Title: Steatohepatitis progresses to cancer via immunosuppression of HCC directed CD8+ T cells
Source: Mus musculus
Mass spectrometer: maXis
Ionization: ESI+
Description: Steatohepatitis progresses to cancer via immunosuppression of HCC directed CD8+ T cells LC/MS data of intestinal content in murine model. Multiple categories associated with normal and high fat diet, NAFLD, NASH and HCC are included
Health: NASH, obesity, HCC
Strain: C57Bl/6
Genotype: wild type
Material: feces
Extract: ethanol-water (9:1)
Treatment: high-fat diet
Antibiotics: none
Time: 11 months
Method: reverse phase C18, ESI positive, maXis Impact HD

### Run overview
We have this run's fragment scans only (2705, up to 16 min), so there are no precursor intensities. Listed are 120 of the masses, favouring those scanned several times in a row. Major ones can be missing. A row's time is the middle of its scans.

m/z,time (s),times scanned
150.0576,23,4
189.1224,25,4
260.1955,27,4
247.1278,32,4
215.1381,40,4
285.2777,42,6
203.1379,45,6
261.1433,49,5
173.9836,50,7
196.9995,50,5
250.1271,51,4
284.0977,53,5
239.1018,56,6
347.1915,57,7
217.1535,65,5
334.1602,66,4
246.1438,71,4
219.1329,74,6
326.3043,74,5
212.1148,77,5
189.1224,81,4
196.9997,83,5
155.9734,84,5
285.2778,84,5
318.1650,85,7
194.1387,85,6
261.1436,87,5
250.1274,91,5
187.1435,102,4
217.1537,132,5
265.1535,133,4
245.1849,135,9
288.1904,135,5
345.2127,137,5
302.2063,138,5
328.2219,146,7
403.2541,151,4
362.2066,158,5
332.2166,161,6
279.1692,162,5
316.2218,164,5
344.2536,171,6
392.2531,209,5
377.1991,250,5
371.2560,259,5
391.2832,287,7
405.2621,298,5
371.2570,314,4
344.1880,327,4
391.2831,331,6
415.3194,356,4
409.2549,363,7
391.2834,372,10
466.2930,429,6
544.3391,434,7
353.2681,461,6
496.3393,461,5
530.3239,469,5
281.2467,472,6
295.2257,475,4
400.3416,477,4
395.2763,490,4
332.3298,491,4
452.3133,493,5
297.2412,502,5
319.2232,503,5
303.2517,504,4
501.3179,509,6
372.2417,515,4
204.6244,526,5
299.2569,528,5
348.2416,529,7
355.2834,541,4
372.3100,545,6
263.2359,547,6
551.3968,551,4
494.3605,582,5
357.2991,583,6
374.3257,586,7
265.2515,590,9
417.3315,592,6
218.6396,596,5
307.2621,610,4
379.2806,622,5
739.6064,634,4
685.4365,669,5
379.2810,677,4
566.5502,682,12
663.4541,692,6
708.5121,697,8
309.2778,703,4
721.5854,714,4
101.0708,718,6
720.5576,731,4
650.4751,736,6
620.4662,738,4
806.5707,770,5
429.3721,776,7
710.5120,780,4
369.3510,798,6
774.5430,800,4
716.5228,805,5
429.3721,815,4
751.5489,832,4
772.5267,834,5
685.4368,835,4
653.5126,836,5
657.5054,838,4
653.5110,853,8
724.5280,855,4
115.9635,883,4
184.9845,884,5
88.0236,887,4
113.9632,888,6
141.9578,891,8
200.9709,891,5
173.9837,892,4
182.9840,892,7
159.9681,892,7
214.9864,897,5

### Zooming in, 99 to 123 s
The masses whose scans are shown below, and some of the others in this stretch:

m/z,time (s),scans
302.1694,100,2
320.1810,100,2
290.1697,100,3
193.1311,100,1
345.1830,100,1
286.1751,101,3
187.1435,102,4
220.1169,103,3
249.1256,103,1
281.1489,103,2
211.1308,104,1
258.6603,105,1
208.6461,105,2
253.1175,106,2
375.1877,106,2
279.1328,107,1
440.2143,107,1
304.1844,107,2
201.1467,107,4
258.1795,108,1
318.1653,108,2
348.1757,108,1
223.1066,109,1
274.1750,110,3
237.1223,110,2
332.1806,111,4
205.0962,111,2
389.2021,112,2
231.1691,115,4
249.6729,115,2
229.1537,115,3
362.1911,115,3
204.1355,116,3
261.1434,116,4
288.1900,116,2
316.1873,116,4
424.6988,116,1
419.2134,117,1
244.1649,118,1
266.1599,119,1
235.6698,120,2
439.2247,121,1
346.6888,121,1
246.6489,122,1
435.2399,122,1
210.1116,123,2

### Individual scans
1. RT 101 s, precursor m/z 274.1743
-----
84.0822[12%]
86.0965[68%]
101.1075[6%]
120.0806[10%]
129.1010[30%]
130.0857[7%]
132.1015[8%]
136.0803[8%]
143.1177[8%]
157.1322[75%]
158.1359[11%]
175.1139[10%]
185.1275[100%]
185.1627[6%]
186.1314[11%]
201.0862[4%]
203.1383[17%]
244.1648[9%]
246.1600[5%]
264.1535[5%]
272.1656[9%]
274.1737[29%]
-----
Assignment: Ion C12H24N3O4+, likely [M+H]+ of C12H23N3O4; structure open.
Peak formulas, by exact mass: 274.1737 precursor; 244.1648 C11H22N3O3+ (loss of CH2O); 203.1383 C9H19N2O3+ (loss of C3H5NO); 201.0862 C8H13N2O4+ (loss of C4H11N); 185.1275 C9H17N2O2+ (loss of C3H7NO2); 157.1322 C8H17N2O+; 143.1177 C7H15N2O+; 132.1015 C6H14NO2+; 130.0857 C6H12NO2+; 129.1010 C6H13N2O+; 120.0806 C8H10N+; 101.1075 C5H13N2+; 86.0965 C5H12N+

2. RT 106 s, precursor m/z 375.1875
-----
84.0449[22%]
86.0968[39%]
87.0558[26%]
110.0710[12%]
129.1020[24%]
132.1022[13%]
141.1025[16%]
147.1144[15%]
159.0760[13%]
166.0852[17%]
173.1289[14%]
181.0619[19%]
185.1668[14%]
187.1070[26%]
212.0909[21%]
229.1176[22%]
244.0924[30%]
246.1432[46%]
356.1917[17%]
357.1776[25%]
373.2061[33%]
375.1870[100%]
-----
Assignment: Ion C15H27N4O7+, likely [M+H]+ of C15H26N4O7; structure open. A better scan would help confirm this.
Peak formulas, by exact mass: 375.1870 precursor; 357.1776 C15H25N4O6+ (loss of H2O); 246.1432 C10H20N3O4+; 244.0924 C9H14N3O5+; 229.1176 C10H17N2O4+; 212.0909 C10H14NO4+; 187.1070 C8H15N2O3+; 181.0619 C11H7N3+•; 173.1289 C8H17N2O2+; 166.0852 C9H12NO2+; 159.0760 C6H11N2O3+; 141.1025 C7H13N2O+; 132.1022 C6H14NO2+; 129.1020 C6H13N2O+; 110.0710 C5H8N3+; 87.0558 C3H7N2O+; 86.0968 C5H12N+; 84.0449 C4H6NO+

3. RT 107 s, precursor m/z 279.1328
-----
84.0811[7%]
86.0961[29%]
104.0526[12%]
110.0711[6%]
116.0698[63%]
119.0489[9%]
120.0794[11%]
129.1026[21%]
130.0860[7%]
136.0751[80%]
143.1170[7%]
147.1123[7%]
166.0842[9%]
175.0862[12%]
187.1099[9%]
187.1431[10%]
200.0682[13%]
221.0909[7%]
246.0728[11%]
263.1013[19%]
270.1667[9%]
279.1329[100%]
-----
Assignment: Tentatively tyrosyl-proline, NC(Cc1ccc(O)cc1)C(=O)N1CCCC1C(=O)O or a related isomer (C14H18N2O4, [M+H]+).
Peak formulas, by exact mass: 279.1329 precursor; 263.1013 C13H15N2O4+ (loss of CH4); 221.0909 C11H13N2O3+ (loss of C3H6O); 187.1099 C13H15O+ (loss of CH4N2O3); 175.0862 C10H11N2O+; 147.1123 C6H15N2O2+; 143.1170 C7H15N2O+; 136.0751 C8H10NO+; 130.0860 C6H12NO2+; 129.1026 C6H13N2O+; 120.0794 C8H10N+; 119.0489 C8H7O+; 116.0698 C5H10NO2+; 86.0961 C5H12N+; 84.0811 C5H10N+

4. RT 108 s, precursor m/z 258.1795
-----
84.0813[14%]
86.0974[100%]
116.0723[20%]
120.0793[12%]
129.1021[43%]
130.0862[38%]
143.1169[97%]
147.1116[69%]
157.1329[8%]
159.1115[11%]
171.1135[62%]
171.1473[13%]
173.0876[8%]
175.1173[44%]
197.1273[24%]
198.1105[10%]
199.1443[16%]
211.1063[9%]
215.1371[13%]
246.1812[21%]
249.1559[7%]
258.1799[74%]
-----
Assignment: Ion C12H24N3O3+, likely [M+H]+ of C12H23N3O3; structure open.
Peak formulas, by exact mass: 258.1799 precursor; 215.1371 C10H19N2O3+ (loss of C2H5N); 199.1443 C10H19N2O2+ (loss of C2H5NO); 198.1105 C10H16NO3+ (loss of C2H8N2); 197.1273 C10H17N2O2+ (loss of C2H7NO); 171.1135 C8H15N2O2+ (loss of C4H9NO); 159.1115 C7H15N2O2+ (loss of C5H9NO); 157.1329 C8H17N2O+; 147.1116 C6H15N2O2+; 143.1169 C7H15N2O+; 130.0862 C6H12NO2+; 129.1021 C6H13N2O+; 120.0793 C8H10N+; 86.0974 C5H12N+; 84.0813 C5H10N+

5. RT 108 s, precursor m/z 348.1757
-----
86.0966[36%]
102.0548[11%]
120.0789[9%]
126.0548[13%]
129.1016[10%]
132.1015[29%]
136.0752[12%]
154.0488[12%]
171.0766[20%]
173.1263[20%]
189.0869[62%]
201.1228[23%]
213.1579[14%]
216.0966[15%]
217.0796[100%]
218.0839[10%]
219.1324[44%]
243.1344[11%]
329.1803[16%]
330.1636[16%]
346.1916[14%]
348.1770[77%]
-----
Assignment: Ion C14H26N3O7+, likely [M+H]+ of C14H25N3O7; structure open.
Peak formulas, by exact mass: 348.1770 precursor; 330.1636 C14H24N3O6+ (loss of H2O); 243.1344 C11H19N2O4+; 219.1324 C9H19N2O4+; 216.0966 C8H14N3O4+; 213.1579 C11H21N2O2+; 201.1228 C9H17N2O3+; 189.0869 C7H13N2O4+; 171.0766 C7H11N2O3+; 154.0488 C7H8NO3+; 136.0752 C8H10NO+; 132.1015 C6H14NO2+; 129.1016 C6H13N2O+; 126.0548 C6H8NO2+; 102.0548 C4H8NO2+; 86.0966 C5H12N+

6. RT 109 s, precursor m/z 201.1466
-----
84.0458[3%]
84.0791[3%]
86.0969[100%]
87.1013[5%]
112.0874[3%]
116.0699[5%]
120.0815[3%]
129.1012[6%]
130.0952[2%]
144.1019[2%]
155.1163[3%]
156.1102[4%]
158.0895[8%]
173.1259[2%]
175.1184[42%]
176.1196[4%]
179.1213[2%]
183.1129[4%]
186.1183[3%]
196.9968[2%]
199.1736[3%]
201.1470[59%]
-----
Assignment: No confident match or formula.

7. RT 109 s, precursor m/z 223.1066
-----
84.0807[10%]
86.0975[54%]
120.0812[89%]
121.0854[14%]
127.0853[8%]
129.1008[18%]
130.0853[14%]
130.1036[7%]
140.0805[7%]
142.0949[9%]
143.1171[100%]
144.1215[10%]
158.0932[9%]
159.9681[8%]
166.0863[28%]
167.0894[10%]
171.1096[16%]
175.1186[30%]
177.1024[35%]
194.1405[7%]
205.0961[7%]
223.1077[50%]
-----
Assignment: Glycyl-phenylalanine, NCC(=O)NC(Cc1ccccc1)C(=O)O or a close isomer (C11H14N2O3, [M+H]+).

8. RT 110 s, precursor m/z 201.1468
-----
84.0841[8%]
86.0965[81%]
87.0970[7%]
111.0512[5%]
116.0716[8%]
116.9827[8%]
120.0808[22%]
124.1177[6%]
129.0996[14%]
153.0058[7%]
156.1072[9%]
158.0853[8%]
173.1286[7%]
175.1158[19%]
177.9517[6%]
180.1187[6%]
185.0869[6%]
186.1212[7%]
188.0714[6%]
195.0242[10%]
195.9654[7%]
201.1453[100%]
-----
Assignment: Unknown.

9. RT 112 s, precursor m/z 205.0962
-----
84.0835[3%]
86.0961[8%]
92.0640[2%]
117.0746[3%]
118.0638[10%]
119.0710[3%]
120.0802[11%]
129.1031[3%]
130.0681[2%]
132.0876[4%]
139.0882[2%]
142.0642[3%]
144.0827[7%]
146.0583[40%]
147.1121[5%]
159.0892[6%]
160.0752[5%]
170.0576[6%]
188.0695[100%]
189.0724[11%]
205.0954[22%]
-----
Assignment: Likely Tryptophan, NC(Cc1c[nH]c2ccccc12)C(=O)O (C11H12N2O2, [M+H]+). A better scan would help confirm this.
Ranked candidates for C11H12N2O2 [M+H]+: Tryptophan, NC(Cc1c[nH]c2ccccc12)C(=O)O: 0.81; other: 0.19
Peak formulas, by exact mass: 205.0954 precursor; 188.0695 C11H10NO2+ (loss of NH3); 160.0752 C10H10NO+ (loss of CH3NO); 120.0802 C8H10N+ (loss of C3H3NO2); 118.0638 C8H8N+ (piece *c1c[nH]c2ccccc12)

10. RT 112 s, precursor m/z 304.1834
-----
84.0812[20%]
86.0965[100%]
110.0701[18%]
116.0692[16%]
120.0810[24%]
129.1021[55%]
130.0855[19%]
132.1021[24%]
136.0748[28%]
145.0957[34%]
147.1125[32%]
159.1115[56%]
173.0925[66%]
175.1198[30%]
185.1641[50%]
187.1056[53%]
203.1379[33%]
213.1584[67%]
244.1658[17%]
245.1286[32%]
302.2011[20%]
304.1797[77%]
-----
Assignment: Fragments with one fitting formula: 145.0957 C6H13N2O2+, 132.1021 C6H14NO2+, 120.0810 C8H10N+, 116.0692 C5H10NO2+, 86.0965 C5H12N+, 84.0812 C5H10N+. Formula candidates: C13H26N3O5+, score 0.10.

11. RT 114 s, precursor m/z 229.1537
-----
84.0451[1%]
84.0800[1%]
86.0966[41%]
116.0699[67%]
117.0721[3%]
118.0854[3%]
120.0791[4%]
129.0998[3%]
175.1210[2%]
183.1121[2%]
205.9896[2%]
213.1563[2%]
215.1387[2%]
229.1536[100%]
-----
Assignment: Tentatively H-Ile-Pro-OH, CCC(C)C(N)C(=O)N1CCCC1C(=O)O or a related isomer (C11H20N2O3, [M+H]+).
Ranked candidates for C11H20N2O3 [M+H]+: H-Ile-Pro-OH, CCC(C)C(N)C(=O)N1CCCC1C(=O)O: 0.18; Leucylproline, CC(C)CC(N)C(=O)N1CCCC1C(=O)O: 0.14; other: 0.68
Peak formulas, by exact mass: 229.1536 precursor; 116.0699 C5H10NO2+; 86.0966 C5H12N+

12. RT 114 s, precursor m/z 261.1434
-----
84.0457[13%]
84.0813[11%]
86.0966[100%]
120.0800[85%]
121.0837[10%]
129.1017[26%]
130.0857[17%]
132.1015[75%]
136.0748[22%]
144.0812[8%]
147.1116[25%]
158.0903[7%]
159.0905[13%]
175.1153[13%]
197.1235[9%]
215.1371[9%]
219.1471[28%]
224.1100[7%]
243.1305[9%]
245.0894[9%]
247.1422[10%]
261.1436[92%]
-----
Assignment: Tentatively gamma-Glutamylleucine, CC(C)CC(NC(=O)CCC(N)C(=O)O)C(=O)O or a related isomer (C11H20N2O5, [M+H]+). A better scan would help confirm this.
Ranked candidates for C11H20N2O5 [M+H]+: gamma-Glutamylleucine, CC(C)CC(NC(=O)CCC(N)C(=O)O)C(=O)O: 0.37; gamma-Glu-Ile, CCC(C)C(NC(=O)CCC(N)C(=O)O)C(=O)O: 0.17; 2-[[(4S)-4-amino-4-carboxybutanoyl]amino]hexanoic acid, CCCCC(NC(=O)CCC(N)C(=O)O)C(=O)O: 0.05; Glu-Leu, CC(C)CC(NC(=O)C(N)CCC(=O)O)C(=O)O: 0.03; other: 0.38
Peak formulas, by exact mass: 261.1436 precursor; 215.1371 C10H19N2O3+ (loss of CH2O2); 159.0905 C10H11N2+; 147.1116 C6H15N2O2+; 144.0812 C10H10N+; 136.0748 C8H10NO+; 132.1015 C6H14NO2+; 130.0857 C6H12NO2+; 129.1017 C6H13N2O+; 120.0800 C8H10N+; 86.0966 C5H12N+; 84.0813 C5H10N+

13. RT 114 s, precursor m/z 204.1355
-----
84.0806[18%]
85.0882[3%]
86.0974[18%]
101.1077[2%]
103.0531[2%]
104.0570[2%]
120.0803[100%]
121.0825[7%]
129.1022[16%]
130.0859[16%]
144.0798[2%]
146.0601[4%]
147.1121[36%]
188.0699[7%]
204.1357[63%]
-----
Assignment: Fragments with one fitting formula: 147.1121 C6H15N2O2+, 86.0974 C5H12N+, 84.0806 C5H10N+.

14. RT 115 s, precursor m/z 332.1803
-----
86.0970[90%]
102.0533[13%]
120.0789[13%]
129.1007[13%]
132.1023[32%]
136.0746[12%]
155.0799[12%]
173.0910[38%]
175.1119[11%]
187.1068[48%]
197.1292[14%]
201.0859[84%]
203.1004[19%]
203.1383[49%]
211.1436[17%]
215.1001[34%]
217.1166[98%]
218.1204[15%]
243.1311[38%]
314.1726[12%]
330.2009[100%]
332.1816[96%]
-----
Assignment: Ion C14H26N3O6+, likely [M+H]+ of C14H25N3O6; structure open.
Ranked candidates for C14H25N3O6 [M+H]+: Glu-Ala-Leu, CC(C)CC(NC(=O)C(C)NC(=O)C(N)CCC(=O)O)C(=O)O: 0.07; Glu-Ala-Ile, CCC(C)C(NC(=O)C(C)NC(=O)C(N)CCC(=O)O)C(=O)O: 0.04; other: 0.89
Peak formulas, by exact mass: 332.1816 precursor; 314.1726 C14H24N3O5+ (loss of H2O); 217.1166 C9H17N2O4+; 211.1436 C11H19N2O2+; 203.1383 C9H19N2O3+; 201.0859 C8H13N2O4+; 197.1292 C10H17N2O2+; 187.1068 C8H15N2O3+; 175.1119 C12H15O+; 173.0910 C7H13N2O3+; 155.0799 C7H11N2O2+; 136.0746 C8H10NO+; 132.1023 C6H14NO2+; 129.1007 C6H13N2O+; 86.0970 C5H12N+

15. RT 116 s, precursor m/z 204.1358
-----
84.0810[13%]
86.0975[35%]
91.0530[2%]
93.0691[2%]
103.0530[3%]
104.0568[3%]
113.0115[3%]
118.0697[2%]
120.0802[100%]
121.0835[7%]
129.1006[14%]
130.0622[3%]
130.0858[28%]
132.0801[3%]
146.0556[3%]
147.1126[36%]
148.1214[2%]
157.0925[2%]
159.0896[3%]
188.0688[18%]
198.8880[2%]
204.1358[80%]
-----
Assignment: Fragments with one fitting formula: 120.0802 C8H10N+, 84.0810 C5H10N+.

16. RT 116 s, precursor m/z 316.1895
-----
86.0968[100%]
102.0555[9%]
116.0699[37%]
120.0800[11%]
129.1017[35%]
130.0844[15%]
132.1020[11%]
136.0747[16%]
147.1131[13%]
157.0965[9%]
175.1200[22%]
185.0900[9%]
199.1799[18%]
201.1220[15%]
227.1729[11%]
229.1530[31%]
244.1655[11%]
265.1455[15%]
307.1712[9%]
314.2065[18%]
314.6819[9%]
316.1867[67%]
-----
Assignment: Fragments with one fitting formula: 120.0800 C8H10N+, 116.0699 C5H10NO2+, 102.0555 C4H8NO2+, 86.0968 C5H12N+.

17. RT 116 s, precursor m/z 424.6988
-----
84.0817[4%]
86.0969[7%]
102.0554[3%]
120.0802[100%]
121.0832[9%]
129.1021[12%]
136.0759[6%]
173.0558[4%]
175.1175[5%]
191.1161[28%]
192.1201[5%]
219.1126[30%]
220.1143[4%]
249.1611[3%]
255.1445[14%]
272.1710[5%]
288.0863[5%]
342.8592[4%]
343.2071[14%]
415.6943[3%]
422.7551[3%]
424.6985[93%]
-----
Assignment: Fragments with one fitting formula: 136.0759 C8H10NO+, 120.0802 C8H10N+, 86.0969 C5H12N+.

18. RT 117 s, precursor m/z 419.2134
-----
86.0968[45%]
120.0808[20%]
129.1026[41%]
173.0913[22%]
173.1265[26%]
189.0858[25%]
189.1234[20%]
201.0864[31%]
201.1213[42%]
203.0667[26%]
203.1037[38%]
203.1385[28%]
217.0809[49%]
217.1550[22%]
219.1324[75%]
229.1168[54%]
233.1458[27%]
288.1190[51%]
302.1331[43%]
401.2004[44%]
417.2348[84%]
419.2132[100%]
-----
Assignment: Ion C17H31N4O8+, likely [M+H]+ of C17H30N4O8; structure open.
Peak formulas, by exact mass: 419.2132 precursor; 401.2004 C17H29N4O7+ (loss of H2O); 302.1331 C12H20N3O6+; 288.1190 C11H18N3O6+; 229.1168 C10H17N2O4+; 219.1324 C9H19N2O4+; 217.1550 C10H21N2O3+; 217.0809 C8H13N2O5+; 203.1385 C9H19N2O3+; 203.1037 C11H13N3O+•; 203.0667 C7H11N2O5+; 201.1213 C9H17N2O3+; 201.0864 C8H13N2O4+; 189.1234 C8H17N2O3+; 189.0858 C7H13N2O4+; 173.0913 C7H13N2O3+; 129.1026 C6H13N2O+; 120.0808 C8H10N+; 86.0968 C5H12N+

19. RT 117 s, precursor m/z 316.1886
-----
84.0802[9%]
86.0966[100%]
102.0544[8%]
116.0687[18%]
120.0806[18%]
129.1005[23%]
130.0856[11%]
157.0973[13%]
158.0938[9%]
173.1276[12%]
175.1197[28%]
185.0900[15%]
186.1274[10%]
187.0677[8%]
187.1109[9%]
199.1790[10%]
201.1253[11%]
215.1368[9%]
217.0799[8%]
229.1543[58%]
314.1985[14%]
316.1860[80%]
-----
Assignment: Fragments with one fitting formula: 120.0806 C8H10N+, 102.0544 C4H8NO2+, 86.0966 C5H12N+, 84.0802 C5H10N+.

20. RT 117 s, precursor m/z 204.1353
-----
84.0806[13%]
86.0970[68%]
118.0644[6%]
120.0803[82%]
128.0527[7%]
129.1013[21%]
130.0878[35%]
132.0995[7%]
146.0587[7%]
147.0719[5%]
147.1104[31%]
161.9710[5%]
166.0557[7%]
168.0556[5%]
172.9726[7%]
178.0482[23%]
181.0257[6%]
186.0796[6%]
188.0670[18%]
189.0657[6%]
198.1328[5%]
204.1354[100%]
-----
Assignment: Ion formula probably C8H18N3O3+. This spectrum alone may not be enough to confirm it.

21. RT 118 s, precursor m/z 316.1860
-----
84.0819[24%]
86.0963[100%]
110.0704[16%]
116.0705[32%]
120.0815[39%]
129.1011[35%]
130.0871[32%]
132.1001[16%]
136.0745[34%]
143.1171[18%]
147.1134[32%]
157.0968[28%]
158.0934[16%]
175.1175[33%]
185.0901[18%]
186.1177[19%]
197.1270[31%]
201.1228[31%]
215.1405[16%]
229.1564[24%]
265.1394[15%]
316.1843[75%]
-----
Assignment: Ion formula probably C14H26N3O5+.
Peak formulas, by exact mass: 316.1843 precursor; 265.1394 C13H19N3O3+•; 215.1405 C13H17N3+•; 201.1228 C9H17N2O3+; 197.1270 C10H17N2O2+; 185.0901 C8H13N2O3+; 157.0968 C7H13N2O2+; 147.1134 C6H15N2O2+; 143.1171 C7H15N2O+; 136.0745 C8H10NO+; 129.1011 C6H13N2O+; 120.0815 C8H10N+; 116.0705 C5H10NO2+; 110.0704 C5H8N3+; 86.0963 C5H12N+

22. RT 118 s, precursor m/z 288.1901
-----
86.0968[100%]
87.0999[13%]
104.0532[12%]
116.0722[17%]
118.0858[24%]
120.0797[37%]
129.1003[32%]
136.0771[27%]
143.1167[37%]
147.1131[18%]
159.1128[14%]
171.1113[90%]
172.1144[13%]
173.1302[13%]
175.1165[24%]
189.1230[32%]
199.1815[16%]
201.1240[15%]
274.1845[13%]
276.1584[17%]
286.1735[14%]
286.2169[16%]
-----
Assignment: Fragments with one fitting formula: 118.0858 C5H12NO2+, 86.0968 C5H12N+. Formula candidates: C13H26N3O4+, score 0.21.

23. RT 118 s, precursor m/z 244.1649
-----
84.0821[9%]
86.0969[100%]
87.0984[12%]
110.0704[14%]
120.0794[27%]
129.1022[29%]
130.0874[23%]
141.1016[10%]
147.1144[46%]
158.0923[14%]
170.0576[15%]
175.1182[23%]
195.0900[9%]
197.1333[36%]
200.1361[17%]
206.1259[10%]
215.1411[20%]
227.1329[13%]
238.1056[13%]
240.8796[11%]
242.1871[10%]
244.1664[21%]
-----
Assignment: Ion C11H22N3O3+, likely [M+H]+ of C11H21N3O3; structure open.

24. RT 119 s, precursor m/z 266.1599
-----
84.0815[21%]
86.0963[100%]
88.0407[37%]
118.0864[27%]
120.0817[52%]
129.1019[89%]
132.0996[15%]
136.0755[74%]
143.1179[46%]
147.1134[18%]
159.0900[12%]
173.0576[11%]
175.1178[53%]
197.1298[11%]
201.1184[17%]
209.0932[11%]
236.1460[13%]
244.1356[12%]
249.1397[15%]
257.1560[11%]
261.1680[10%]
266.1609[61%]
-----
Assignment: Precursor loses C6H12O6 to 86.0963. Fragments with one fitting formula: 118.0864 C5H12NO2+, 86.0963 C5H12N+, 84.0815 C5H10N+.

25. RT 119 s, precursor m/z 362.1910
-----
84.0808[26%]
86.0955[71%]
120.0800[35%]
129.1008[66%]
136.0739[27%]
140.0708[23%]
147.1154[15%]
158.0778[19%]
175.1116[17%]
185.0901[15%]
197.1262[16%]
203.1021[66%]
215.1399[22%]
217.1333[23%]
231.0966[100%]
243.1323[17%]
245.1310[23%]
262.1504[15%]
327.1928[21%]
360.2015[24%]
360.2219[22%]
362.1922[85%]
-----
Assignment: Ion C15H28N3O7+, likely [M+H]+ of C15H27N3O7; structure open. A better scan would help confirm this.
Ranked candidates for C15H27N3O7 [M+H]+: Glu-Thr-Ile, CCC(C)C(NC(=O)C(NC(=O)C(N)CCC(=O)O)C(C)O)C(=O)O: 0.07; Thr-Glu-Ile, CCC(C)C(NC(=O)C(CCC(=O)O)NC(=O)C(N)C(C)O)C(=O)O: 0.04; other: 0.89
Peak formulas, by exact mass: 362.1922 precursor; 243.1323 C11H19N2O4+; 231.0966 C9H15N2O5+; 217.1333 C13H17N2O+; 215.1399 C10H19N2O3+; 203.1021 C8H15N2O4+; 185.0901 C8H13N2O3+; 175.1116 C12H15O+; 147.1154 C11H15+; 140.0708 C7H10NO2+; 129.1008 C6H13N2O+; 120.0800 C8H10N+; 86.0955 C5H12N+; 84.0808 C5H10N+

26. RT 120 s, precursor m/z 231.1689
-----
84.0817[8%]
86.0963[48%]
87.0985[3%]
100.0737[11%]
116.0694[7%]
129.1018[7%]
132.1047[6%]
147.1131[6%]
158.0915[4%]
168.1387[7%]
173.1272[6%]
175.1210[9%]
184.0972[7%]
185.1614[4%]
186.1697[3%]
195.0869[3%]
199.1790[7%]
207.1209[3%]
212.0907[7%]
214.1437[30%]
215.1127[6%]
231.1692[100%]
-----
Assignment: Ion C11H23N2O3+, likely [M+H]+ of C11H22N2O3; structure open.
Ranked candidates for C11H22N2O3 [M+H]+: 2-(5-aminopentanoylamino)-4-methylpentanoic acid, CC(C)CC(NC(=O)CCCCN)C(=O)O: 0.38; 2-[(4-amino-3-methylbutanoyl)amino]-3-methylpentanoic acid, CCC(C)C(NC(=O)CC(C)CN)C(=O)O: 0.03; other: 0.59
Peak formulas, by exact mass: 231.1692 precursor; 214.1437 C11H20NO3+ (loss of NH3); 173.1272 C8H17N2O2+ (loss of C3H6O); 168.1387 C10H18NO+ (loss of CH5NO2); 147.1131 C6H15N2O2+ (loss of C5H8O); 129.1018 C6H13N2O+; 116.0694 C5H10NO2+; 86.0963 C5H12N+; 84.0817 C5H10N+

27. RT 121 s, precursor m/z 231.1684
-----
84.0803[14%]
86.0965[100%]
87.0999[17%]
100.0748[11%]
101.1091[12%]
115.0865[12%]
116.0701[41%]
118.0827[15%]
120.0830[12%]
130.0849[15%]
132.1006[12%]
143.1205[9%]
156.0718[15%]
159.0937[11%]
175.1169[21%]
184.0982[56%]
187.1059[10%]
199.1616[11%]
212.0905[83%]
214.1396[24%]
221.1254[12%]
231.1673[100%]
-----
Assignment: Fragments with one fitting formula: 116.0701 C5H10NO2+, 115.0865 C5H11N2O+, 86.0965 C5H12N+, 84.0803 C5H10N+.

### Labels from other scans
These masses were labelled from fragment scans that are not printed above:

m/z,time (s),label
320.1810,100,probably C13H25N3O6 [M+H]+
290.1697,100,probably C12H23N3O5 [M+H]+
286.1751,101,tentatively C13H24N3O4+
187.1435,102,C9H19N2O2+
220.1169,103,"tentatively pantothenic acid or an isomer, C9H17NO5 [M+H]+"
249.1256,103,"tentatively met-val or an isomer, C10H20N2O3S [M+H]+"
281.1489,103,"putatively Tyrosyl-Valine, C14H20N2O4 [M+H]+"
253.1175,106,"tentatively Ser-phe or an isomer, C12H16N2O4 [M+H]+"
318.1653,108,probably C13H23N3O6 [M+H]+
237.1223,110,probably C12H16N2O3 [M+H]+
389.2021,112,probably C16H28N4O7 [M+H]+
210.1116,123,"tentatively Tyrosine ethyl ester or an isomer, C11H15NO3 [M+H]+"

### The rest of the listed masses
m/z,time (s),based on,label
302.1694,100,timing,probably [M+H-H2O]+ of the molecule that gives 320.1810 (C13H25N3O6)
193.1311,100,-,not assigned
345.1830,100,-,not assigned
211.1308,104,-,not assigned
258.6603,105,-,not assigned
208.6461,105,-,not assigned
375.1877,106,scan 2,probably C15H26N4O7 [M+H]+
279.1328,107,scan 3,"tentatively tyrosyl-proline or an isomer, C14H18N2O4 [M+H]+"
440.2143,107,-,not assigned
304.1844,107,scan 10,not assigned
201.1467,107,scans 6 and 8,not assigned
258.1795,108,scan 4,probably C12H23N3O3 [M+H]+
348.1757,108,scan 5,probably C14H25N3O7 [M+H]+
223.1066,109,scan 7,"likely Glycyl-phenylalanine or an isomer, C11H14N2O3 [M+H]+"
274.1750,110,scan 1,probably C12H23N3O4 [M+H]+
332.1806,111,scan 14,probably C14H25N3O6 [M+H]+
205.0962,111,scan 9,"likely Tryptophan, C11H12N2O2 [M+H]+"
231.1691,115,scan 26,probably C11H22N2O3 [M+H]+
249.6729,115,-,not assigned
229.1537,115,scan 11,"tentatively H-Ile-Pro-OH or an isomer, C11H20N2O3 [M+H]+"
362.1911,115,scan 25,probably C15H27N3O7 [M+H]+
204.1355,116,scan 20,tentatively C8H18N3O3+
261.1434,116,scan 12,"tentatively gamma-Glutamylleucine or an isomer, C11H20N2O5 [M+H]+"
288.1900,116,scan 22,not assigned
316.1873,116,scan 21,tentatively C14H26N3O5+
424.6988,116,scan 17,not assigned
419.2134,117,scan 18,probably C17H30N4O8 [M+H]+
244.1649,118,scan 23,probably C11H21N3O3 [M+H]+
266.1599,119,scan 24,not assigned
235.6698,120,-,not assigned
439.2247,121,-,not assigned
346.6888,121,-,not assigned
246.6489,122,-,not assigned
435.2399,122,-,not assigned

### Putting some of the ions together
- At 100 s, 2 masses probably come from one molecule, C13H25N3O6: 320.1810 [M+H]+ and 302.1694 [M+H-H2O]+.